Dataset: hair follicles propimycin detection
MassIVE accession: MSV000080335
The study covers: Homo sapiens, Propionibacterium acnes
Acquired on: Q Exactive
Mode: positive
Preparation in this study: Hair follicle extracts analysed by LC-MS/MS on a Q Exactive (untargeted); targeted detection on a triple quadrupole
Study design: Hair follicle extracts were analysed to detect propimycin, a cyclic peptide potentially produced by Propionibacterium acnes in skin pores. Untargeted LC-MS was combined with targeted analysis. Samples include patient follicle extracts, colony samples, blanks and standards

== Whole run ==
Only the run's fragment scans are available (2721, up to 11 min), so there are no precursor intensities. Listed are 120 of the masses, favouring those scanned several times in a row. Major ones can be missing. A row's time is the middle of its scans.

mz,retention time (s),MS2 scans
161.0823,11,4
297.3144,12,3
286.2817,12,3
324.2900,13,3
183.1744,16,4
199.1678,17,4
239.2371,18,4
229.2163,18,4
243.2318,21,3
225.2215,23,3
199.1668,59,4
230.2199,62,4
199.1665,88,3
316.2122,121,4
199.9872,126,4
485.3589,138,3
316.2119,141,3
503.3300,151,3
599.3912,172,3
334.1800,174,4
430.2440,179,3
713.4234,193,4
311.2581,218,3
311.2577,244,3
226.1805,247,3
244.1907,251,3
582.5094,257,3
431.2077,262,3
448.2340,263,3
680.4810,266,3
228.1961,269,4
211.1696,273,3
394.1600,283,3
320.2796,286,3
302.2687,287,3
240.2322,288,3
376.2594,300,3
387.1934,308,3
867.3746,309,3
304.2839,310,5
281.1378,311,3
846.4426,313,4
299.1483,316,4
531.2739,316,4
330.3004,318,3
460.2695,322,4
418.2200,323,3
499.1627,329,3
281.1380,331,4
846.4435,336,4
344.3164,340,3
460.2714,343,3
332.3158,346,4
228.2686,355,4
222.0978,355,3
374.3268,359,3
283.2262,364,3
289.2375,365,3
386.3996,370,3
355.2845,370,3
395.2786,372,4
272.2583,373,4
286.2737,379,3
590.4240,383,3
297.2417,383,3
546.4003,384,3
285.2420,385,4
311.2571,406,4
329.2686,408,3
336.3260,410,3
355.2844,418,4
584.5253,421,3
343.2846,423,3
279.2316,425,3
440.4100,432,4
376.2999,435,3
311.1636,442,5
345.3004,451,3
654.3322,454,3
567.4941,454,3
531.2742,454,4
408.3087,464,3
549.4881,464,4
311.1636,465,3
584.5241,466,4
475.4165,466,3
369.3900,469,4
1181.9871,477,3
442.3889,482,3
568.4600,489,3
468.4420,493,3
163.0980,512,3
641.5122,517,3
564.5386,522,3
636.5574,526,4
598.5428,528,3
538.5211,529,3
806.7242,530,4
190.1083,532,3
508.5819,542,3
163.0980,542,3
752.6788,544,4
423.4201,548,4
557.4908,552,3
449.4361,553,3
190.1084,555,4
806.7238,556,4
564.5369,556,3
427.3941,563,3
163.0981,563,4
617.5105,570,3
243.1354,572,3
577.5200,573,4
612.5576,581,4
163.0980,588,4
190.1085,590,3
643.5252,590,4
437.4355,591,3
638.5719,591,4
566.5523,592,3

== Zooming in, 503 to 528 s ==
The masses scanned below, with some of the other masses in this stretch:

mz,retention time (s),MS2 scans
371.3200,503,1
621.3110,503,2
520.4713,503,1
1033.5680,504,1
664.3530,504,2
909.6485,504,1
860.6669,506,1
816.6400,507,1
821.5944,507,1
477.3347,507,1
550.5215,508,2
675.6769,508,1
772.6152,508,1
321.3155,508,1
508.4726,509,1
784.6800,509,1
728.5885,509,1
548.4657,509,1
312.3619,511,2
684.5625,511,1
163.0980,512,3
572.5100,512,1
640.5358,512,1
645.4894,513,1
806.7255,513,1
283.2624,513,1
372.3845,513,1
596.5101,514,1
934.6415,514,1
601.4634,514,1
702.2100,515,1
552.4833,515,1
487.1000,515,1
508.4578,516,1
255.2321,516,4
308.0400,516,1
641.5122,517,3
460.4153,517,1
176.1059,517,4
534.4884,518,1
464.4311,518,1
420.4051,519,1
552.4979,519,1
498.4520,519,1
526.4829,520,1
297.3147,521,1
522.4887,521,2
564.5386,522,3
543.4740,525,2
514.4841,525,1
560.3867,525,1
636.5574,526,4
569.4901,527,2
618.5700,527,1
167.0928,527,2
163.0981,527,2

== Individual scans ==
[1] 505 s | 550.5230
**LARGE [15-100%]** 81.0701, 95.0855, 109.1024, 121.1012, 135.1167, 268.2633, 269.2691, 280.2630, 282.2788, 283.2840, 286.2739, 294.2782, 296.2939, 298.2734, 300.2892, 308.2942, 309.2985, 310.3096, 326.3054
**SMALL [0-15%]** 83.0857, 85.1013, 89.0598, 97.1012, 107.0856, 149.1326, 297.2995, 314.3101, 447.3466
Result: Fragments with one fitting formula: 107.0856 C8H11+, 97.1012 C7H13+, 95.0855 C7H11+, 89.0598 C4H9O2+, 85.1013 C6H13+, 83.0857 C6H11+, 81.0701 C6H9+.

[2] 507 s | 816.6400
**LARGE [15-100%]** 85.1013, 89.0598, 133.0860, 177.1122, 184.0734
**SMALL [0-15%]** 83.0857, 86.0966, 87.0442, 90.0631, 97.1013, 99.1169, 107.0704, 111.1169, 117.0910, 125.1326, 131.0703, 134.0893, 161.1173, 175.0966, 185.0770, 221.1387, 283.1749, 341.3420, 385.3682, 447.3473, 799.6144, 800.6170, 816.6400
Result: C42H90NO13+; most likely C42H86O13 as [M+NH4]+. No structure assigned. Confidence 0.96. Class: Organooxygen compounds.
Assigned peaks: m/z 83.0857 C6H11+; m/z 85.1013 C6H13+; m/z 87.0442 C4H7O2+; m/z 89.0598 C4H9O2+; m/z 97.1013 C7H13+; m/z 111.1169 C8H15+; m/z 117.0910 C6H13O2+; m/z 133.0860 C6H13O3+; m/z 177.1122 C8H17O4+; m/z 341.3420 C22H45O2+; m/z 447.3473 C28H47O4+; m/z 816.6400 precursor

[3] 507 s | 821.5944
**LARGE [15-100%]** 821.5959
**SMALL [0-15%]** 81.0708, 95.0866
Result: Appears at about the same time as scan 2, and the two masses fit one molecule, C42H86O13, as [M+NH4]+ there and [M+Na]+ here. So this ion is probably C42H86NaO13+.

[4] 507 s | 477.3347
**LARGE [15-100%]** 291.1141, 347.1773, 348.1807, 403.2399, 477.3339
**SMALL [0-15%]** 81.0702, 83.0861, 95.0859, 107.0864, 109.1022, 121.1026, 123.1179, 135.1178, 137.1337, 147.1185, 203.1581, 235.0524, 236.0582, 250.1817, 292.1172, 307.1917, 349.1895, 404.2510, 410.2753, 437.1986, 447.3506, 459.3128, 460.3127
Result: Best ion formula, uncertain: C30H46NaO3+. This ion alone may not settle the call.

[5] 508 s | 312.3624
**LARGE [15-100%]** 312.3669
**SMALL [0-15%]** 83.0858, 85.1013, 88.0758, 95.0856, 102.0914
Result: Fragments with one fitting formula: 95.0856 C7H11+, 88.0758 C4H10NO+, 85.1013 C6H13+, 83.0858 C6H11+.

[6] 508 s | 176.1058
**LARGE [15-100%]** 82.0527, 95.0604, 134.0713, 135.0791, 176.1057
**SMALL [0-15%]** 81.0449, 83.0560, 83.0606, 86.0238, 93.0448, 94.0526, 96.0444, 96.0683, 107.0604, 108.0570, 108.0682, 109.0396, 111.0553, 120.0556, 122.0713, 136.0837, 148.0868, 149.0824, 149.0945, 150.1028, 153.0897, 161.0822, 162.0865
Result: Best ion formula, uncertain: C11H14NO+. This ion alone may not settle the call.

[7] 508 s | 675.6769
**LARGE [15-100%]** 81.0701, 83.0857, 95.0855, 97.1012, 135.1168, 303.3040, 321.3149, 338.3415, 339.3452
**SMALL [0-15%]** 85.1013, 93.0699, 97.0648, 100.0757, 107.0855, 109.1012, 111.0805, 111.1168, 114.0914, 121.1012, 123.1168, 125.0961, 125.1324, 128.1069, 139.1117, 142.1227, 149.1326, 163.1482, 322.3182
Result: Composition C44H87N2O2+; not identified further. Confidence 0.99. Class: Fatty Acyls.
Assigned peaks: m/z 81.0701 C6H9+; m/z 83.0857 C6H11+; m/z 85.1013 C6H13+; m/z 93.0699 C7H9+; m/z 95.0855 C7H11+; m/z 97.0648 C6H9O+; m/z 97.1012 C7H13+; m/z 100.0757 C5H10NO+; m/z 107.0855 C8H11+; m/z 109.1012 C8H13+; m/z 111.0805 C7H11O+; m/z 111.1168 C8H15+; m/z 114.0914 C6H12NO+; m/z 125.0961 C8H13O+; m/z 125.1324 C9H17+; m/z 128.1069 C7H14NO+; m/z 139.1117 C9H15O+; m/z 142.1227 C8H16NO+; m/z 163.1482 C12H19+; m/z 303.3040 C22H39+; m/z 321.3149 C22H41O+; m/z 338.3415 C22H44NO+

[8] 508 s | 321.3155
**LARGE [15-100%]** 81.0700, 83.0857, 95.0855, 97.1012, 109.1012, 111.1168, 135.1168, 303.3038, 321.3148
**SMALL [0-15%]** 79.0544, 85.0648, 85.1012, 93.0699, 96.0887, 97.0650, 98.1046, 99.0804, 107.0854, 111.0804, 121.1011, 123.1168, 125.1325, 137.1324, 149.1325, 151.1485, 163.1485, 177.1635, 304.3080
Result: Composition C22H41O+; not identified further. Confidence 1.00. Class: Fatty Acyls. May be an in-source fragment.
Assigned peaks: m/z 79.0544 C6H7+; m/z 81.0700 C6H9+; m/z 83.0857 C6H11+; m/z 85.0648 C5H9O+; m/z 85.1012 C6H13+; m/z 93.0699 C7H9+; m/z 95.0855 C7H11+; m/z 97.0650 C6H9O+; m/z 97.1012 C7H13+; m/z 99.0804 C6H11O+; m/z 107.0854 C8H11+; m/z 109.1012 C8H13+; m/z 111.0804 C7H11O+; m/z 111.1168 C8H15+; m/z 125.1325 C9H17+; m/z 137.1324 C10H17+; m/z 151.1485 C11H19+; m/z 163.1485 C12H19+; m/z 177.1635 C13H21+; m/z 303.3038 C22H39+ (H2O lost); m/z 321.3148 precursor

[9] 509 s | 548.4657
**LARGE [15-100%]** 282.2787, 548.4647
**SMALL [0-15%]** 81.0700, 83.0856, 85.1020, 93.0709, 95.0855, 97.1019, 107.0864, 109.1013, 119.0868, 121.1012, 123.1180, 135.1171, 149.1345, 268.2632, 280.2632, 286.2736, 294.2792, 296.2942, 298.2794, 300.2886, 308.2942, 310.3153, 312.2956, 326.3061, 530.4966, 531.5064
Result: Tentatively the lipid Cer 32:1;O3 (C32H63NO4, [M+Na]+). This ion alone may not settle the call. Confidence 0.66.
Assigned peaks: m/z 81.0700 C6H9+; m/z 83.0856 C6H11+; m/z 85.1020 C6H13+; m/z 93.0709 C7H9+; m/z 95.0855 C7H11+; m/z 97.1019 C7H13+; m/z 107.0864 C8H11+; m/z 109.1013 C8H13+; m/z 268.2632 C17H34NO+; m/z 280.2632 C18H34NO+; m/z 282.2787 C18H36NO+; m/z 286.2736 C17H36NO2+; m/z 294.2792 C19H36NO+; m/z 296.2942 C19H38NO+; m/z 300.2886 C18H38NO2+; m/z 326.3061 C20H40NO2+; m/z 548.4647 precursor

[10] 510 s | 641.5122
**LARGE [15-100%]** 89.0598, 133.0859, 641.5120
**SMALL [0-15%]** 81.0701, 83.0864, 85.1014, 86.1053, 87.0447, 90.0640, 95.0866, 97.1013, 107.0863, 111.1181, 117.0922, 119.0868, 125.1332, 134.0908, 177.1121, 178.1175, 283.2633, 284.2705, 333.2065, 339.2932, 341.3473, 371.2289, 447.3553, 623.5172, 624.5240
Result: Fragments with one fitting formula: 97.1013 C7H13+, 89.0598 C4H9O2+, 87.0447 C4H7O2+, 85.1014 C6H13+, 83.0864 C6H11+, 81.0701 C6H9+. Possible markers: 89.0598 (polyethylene glycol unit).

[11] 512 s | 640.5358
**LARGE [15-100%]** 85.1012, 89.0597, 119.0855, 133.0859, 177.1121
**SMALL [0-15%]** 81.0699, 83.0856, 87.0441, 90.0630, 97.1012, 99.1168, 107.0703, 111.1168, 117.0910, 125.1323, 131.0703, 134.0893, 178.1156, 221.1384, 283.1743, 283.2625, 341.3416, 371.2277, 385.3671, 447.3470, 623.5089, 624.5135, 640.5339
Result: Tentatively CCCCCCCCCCCCCCCCCCOCCOCCOCCOCCOCCOCCOCCOCCO or a related isomer (C34H70O9, [M+NH4]+). Confidence 0.62. Class: Organooxygen compounds.
Assigned peaks: m/z 83.0856 C6H11+; m/z 85.1012 C6H13+; m/z 87.0441 C4H7O2+; m/z 97.1012 C7H13+; m/z 111.1168 C8H15+; m/z 117.0910 C6H13O2+; m/z 119.0855 C9H11+; m/z 371.2277 C16H35O9+; m/z 623.5089 C34H71O9+ (NH3 lost); m/z 640.5339 precursor

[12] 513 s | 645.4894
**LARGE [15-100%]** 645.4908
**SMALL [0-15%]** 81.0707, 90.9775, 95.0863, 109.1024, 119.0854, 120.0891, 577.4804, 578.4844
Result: Appears at about the same time as scan 11, and together they fit one molecule, C34H70O9, as [M+NH4]+ there and [M+Na]+ here. The ion is then C34H70NaO9+.

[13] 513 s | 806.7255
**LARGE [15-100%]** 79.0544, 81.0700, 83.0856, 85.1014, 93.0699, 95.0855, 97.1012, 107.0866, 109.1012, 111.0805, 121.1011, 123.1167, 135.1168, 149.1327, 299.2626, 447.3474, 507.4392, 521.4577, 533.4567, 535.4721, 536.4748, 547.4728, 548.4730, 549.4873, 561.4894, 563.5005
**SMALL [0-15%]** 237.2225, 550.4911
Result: [M+NH4]+ of TG 47:2, C50H92O6 (rule-based lipid annotation).
Assigned peaks: m/z 79.0544 C6H7+; m/z 81.0700 C6H9+; m/z 83.0856 C6H11+; m/z 85.1014 C6H13+; m/z 93.0699 C7H9+; m/z 95.0855 C7H11+; m/z 97.1012 C7H13+; m/z 109.1012 C8H13+; m/z 111.0805 C7H11O+; m/z 237.2225 C16H29O+; m/z 507.4392 C32H59O4+; m/z 521.4577 C33H61O4+; m/z 533.4567 C34H61O4+; m/z 535.4721 C34H63O4+; m/z 547.4728 C35H63O4+; m/z 549.4873 C35H65O4+; m/z 561.4894 C36H65O4+; m/z 563.5005 C36H67O4+

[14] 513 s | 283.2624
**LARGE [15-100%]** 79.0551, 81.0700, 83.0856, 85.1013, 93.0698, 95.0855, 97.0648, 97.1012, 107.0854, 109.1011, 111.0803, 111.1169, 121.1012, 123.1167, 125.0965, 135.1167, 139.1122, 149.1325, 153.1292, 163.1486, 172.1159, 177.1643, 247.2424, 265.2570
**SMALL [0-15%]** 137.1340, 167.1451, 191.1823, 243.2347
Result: C18H34O2, [M+H]+: FA 18:1 or an isomer (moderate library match). (fatty acid).
Assigned peaks: m/z 79.0551 C6H7+; m/z 81.0700 C6H9+; m/z 83.0856 C6H11+; m/z 85.1013 C6H13+; m/z 93.0698 C7H9+; m/z 95.0855 C7H11+; m/z 97.0648 C6H9O+; m/z 97.1012 C7H13+; m/z 107.0854 C8H11+; m/z 109.1011 C8H13+; m/z 111.0803 C7H11O+; m/z 111.1169 C8H15+; m/z 125.0965 C8H13O+; m/z 139.1122 C9H15O+; m/z 247.2424 C18H31+ (2 H2O lost)

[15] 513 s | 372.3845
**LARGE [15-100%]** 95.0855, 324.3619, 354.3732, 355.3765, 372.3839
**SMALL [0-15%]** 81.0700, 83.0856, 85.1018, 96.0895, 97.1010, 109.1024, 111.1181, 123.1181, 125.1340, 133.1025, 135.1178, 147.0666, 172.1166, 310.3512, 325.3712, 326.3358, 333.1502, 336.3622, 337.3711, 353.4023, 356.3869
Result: C23H50NO2+; most likely C23H49NO2 as [M+H]+. No structure assigned. Confidence 0.97.
Assigned peaks: m/z 81.0700 C6H9+; m/z 83.0856 C6H11+; m/z 95.0855 C7H11+; m/z 97.1010 C7H13+; m/z 324.3619 C22H46N+ (CH4O2 lost); m/z 336.3622 C23H46N+ (2 H2O lost); m/z 354.3732 C23H48NO+ (H2O lost); m/z 372.3839 precursor

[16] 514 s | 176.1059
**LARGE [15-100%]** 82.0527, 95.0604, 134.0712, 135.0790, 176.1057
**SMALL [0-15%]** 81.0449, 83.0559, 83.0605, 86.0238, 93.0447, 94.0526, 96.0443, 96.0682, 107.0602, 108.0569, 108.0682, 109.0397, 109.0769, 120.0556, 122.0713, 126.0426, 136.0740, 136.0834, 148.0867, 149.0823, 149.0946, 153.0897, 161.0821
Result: Best ion formula, uncertain: C11H14NO+. The call may need more than this one scan.

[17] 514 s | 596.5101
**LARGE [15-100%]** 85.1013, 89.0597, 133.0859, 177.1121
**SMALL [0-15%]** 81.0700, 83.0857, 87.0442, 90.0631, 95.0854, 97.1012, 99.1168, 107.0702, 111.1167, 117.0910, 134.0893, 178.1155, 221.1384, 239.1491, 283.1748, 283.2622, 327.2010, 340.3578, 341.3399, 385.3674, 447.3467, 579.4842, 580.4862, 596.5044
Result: C32H70NO8+; most likely C32H66O8 as [M+NH4]+. No structure assigned. Confidence 0.96. Class: Organooxygen compounds.
Assigned peaks: m/z 83.0857 C6H11+; m/z 85.1013 C6H13+; m/z 97.1012 C7H13+; m/z 111.1167 C8H15+; m/z 117.0910 C6H13O2+; m/z 327.2010 C14H31O8+; m/z 579.4842 C32H67O8+ (NH3 lost); m/z 596.5044 precursor
Candidates for C32H66O8 [M+NH4]+, with the chance of each: CCCCCCCCCCCCCCCCCCOCCOCCOCCOCCOCCOCCOCCO (51%); other (49%)

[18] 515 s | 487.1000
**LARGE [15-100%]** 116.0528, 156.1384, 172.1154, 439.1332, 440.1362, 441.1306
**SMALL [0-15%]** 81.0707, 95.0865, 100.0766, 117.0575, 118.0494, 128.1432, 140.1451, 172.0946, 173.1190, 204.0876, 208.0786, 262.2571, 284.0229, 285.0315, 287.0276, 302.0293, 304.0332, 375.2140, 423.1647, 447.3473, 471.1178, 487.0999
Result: Fragments with one fitting formula: 156.1384 C9H18NO+, 128.1432 C8H18N+. Ranked ion formulas (unconfirmed): C19H23N2O11S+ 0.19.

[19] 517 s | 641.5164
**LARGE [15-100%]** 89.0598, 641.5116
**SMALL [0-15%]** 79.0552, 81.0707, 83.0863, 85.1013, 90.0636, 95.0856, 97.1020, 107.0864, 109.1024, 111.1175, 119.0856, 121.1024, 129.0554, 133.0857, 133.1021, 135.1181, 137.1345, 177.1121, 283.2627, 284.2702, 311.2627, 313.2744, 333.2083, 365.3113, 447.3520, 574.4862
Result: Fragments with one fitting formula: 133.1021 C10H13+, 119.0856 C9H11+, 111.1175 C8H15+, 107.0864 C8H11+, 97.1020 C7H13+, 95.0856 C7H11+, 89.0598 C4H9O2+, 85.1013 C6H13+, 83.0863 C6H11+, 81.0707 C6H9+. Possible markers: 89.0598 (polyethylene glycol unit).

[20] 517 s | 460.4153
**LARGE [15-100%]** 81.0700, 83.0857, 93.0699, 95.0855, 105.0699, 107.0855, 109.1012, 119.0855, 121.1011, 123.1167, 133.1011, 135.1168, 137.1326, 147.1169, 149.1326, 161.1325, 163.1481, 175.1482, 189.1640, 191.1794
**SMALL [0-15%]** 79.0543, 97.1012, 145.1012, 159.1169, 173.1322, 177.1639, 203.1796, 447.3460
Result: C30H54NO2+; most likely C30H50O2 as [M+NH4]+. No structure assigned. Confidence 0.95.
Assigned peaks: m/z 79.0543 C6H7+; m/z 81.0700 C6H9+; m/z 83.0857 C6H11+; m/z 93.0699 C7H9+; m/z 95.0855 C7H11+; m/z 97.1012 C7H13+; m/z 105.0699 C8H9+; m/z 107.0855 C8H11+; m/z 109.1012 C8H13+; m/z 119.0855 C9H11+; m/z 133.1011 C10H13+; m/z 137.1326 C10H17+; m/z 145.1012 C11H13+; m/z 147.1169 C11H15+; m/z 159.1169 C12H15+; m/z 161.1325 C12H17+; m/z 163.1481 C12H19+; m/z 173.1322 C13H17+; m/z 175.1482 C13H19+; m/z 177.1639 C13H21+; m/z 189.1640 C14H21+; m/z 191.1794 C14H23+; m/z 203.1796 C15H23+
Candidates for C30H50O2 [M+NH4]+, with the chance of each: diepoxysqualene, CC(=CCCC=C(C)CCC=C(C)CCC1OC1(C)C)CCC=C(C)CCC1OC1(C)C (20%); CC(=CCCC=C(C)CCC1OC1(C)C)CCC=C(C)CCC=C(C)CCC1OC1(C)C (3%); other (77%)

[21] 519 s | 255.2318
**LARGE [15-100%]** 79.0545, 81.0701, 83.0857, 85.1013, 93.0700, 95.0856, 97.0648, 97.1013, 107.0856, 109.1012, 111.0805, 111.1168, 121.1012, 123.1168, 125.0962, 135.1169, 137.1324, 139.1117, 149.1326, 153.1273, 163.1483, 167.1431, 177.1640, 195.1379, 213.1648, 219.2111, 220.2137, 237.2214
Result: Composition C16H31O2+; not identified further. Confidence 1.00. Class: Fatty Acyls.
Assigned peaks: m/z 79.0545 C6H7+; m/z 81.0701 C6H9+; m/z 83.0857 C6H11+; m/z 85.1013 C6H13+; m/z 93.0700 C7H9+; m/z 95.0856 C7H11+; m/z 97.0648 C6H9O+; m/z 97.1013 C7H13+; m/z 107.0856 C8H11+; m/z 109.1012 C8H13+; m/z 111.0805 C7H11O+; m/z 111.1168 C8H15+; m/z 125.0962 C8H13O+; m/z 137.1324 C10H17+; m/z 139.1117 C9H15O+; m/z 153.1273 C10H17O+; m/z 167.1431 C11H19O+ (C5H12O lost); m/z 177.1640 C13H21+; m/z 219.2111 C16H27+ (2 H2O lost); m/z 237.2214 C16H29O+ (H2O lost)

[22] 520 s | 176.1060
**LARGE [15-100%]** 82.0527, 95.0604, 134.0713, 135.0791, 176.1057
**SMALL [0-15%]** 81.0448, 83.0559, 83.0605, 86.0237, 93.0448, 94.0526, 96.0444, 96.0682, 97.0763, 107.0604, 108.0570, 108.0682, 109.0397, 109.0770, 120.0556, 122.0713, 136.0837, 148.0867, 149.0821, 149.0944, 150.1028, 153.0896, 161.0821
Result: Fragments with one fitting formula: 134.0713 C7H8N3+, 120.0556 C6H6N3+.

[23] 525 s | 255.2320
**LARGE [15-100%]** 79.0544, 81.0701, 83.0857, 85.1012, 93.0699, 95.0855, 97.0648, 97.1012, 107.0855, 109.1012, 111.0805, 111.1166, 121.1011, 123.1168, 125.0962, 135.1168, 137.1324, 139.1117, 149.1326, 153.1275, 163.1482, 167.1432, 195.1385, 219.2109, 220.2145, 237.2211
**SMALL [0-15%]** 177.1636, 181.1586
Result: Composition C16H31O2+; not identified further. Confidence 1.00. Class: Fatty Acyls.
Assigned peaks: m/z 79.0544 C6H7+; m/z 81.0701 C6H9+; m/z 83.0857 C6H11+; m/z 85.1012 C6H13+; m/z 93.0699 C7H9+; m/z 95.0855 C7H11+; m/z 97.0648 C6H9O+; m/z 97.1012 C7H13+; m/z 107.0855 C8H11+; m/z 109.1012 C8H13+; m/z 111.0805 C7H11O+; m/z 111.1166 C8H15+; m/z 125.0962 C8H13O+; m/z 137.1324 C10H17+; m/z 139.1117 C9H15O+; m/z 153.1275 C10H17O+; m/z 167.1432 C11H19O+ (C5H12O lost); m/z 177.1636 C13H21+; m/z 181.1586 C12H21O+ (C4H10O lost); m/z 219.2109 C16H27+ (2 H2O lost); m/z 237.2211 C16H29O+ (H2O lost)

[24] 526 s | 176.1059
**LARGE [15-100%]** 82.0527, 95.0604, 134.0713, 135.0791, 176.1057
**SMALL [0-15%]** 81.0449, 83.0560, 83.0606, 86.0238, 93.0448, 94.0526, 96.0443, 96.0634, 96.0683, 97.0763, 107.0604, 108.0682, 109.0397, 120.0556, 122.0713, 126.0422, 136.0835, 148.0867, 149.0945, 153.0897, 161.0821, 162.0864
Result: Best ion formula, uncertain: C11H14NO+. The call may need more than this one scan.

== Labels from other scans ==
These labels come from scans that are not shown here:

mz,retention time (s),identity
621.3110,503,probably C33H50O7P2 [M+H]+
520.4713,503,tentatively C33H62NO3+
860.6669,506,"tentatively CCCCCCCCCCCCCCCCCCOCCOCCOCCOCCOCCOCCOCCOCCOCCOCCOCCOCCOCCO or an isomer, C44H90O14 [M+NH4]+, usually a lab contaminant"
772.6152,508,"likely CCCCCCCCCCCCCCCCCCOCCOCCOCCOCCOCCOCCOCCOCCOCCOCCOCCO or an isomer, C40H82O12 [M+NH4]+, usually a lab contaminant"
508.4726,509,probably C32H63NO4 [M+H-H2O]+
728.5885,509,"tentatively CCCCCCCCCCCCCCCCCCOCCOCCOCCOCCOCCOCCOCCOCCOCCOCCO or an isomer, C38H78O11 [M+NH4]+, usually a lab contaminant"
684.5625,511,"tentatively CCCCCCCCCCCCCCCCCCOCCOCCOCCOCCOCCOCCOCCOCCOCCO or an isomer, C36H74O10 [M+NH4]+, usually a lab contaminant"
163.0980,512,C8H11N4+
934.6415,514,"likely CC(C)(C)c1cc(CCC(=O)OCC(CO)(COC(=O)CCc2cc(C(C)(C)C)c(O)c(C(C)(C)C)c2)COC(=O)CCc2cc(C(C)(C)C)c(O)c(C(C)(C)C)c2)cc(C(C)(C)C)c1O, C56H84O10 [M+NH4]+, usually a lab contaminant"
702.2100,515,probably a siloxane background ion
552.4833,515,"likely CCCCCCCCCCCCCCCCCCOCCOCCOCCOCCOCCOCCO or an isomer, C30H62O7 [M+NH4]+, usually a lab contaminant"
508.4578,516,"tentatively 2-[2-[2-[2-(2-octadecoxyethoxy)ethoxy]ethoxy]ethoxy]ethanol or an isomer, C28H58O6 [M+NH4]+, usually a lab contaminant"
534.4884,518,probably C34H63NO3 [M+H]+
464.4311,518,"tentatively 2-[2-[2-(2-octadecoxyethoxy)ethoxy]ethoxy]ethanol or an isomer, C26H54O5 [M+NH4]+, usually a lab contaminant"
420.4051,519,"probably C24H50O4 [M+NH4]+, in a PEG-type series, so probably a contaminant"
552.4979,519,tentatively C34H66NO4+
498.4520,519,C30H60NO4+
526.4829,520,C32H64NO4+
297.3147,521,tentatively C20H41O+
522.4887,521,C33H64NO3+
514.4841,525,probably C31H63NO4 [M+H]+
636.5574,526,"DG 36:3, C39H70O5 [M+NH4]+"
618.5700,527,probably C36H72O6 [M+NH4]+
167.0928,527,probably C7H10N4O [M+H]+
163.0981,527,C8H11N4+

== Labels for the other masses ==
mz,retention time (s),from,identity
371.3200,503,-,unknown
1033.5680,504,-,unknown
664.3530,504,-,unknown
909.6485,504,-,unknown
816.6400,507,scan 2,"probably C42H86O13 [M+NH4]+, in a PEG-type series, so probably a contaminant"
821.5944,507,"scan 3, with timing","probably [M+Na]+ of the molecule that gives 816.6400 (C42H86O13), in a PEG-type series, so probably a contaminant"
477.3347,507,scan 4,tentatively C30H46NaO3+
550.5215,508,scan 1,unknown
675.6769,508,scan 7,C44H87N2O2+
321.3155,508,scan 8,C22H41O+
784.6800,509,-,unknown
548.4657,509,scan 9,"tentatively Cer 32:1;O3, C32H63NO4 [M+Na]+"
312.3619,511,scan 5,unknown
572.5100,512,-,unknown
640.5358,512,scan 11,"tentatively CCCCCCCCCCCCCCCCCCOCCOCCOCCOCCOCCOCCOCCOCCO or an isomer, C34H70O9 [M+NH4]+, usually a lab contaminant"
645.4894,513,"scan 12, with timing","probably [M+Na]+ of the molecule that gives 640.5358 (tentatively CCCCCCCCCCCCCCCCCCOCCOCCOCCOCCOCCOCCOCCOCCO or an isomer), usually a lab contaminant"
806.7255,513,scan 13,"TG 47:2, C50H92O6 [M+NH4]+"
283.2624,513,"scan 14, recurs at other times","tentatively FA 18:1 or an isomer, C18H34O2 [M+H]+ (perhaps background, or a peak's tail)"
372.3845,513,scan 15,probably C23H49NO2 [M+H]+
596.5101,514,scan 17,"probably C32H66O8 [M+NH4]+, in a PEG-type series, so probably a contaminant"
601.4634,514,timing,"probably [M+Na]+ of the molecule that gives 596.5101 (C32H66O8), in a PEG-type series, so probably a contaminant"
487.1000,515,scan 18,unknown
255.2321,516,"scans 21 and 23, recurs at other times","C16H31O2+ (perhaps background, or a peak's tail)"
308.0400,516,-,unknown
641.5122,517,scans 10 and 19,unknown
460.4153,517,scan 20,probably C30H50O2 [M+NH4]+
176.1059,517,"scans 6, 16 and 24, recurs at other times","tentatively C11H14NO+ (perhaps background, or a peak's tail)"
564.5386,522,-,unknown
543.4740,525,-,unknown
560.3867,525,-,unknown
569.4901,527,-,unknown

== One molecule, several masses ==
- At 507 s, 2 masses probably come from one molecule, C42H86O13, in a PEG-type series, so probably a contaminant: 816.6400 [M+NH4]+ and 821.5944 [M+Na]+.
- At 512 s, 2 masses probably come from one molecule, tentatively CCCCCCCCCCCCCCCCCCOCCOCCOCCOCCOCCOCCOCCOCCO or an isomer (C34H70O9), usually a lab contaminant: 640.5358 [M+NH4]+ and 645.4894 [M+Na]+.
- At 514 s, 2 masses probably come from one molecule, C32H66O8, in a PEG-type series, so probably a contaminant: 596.5101 [M+NH4]+ and 601.4634 [M+Na]+.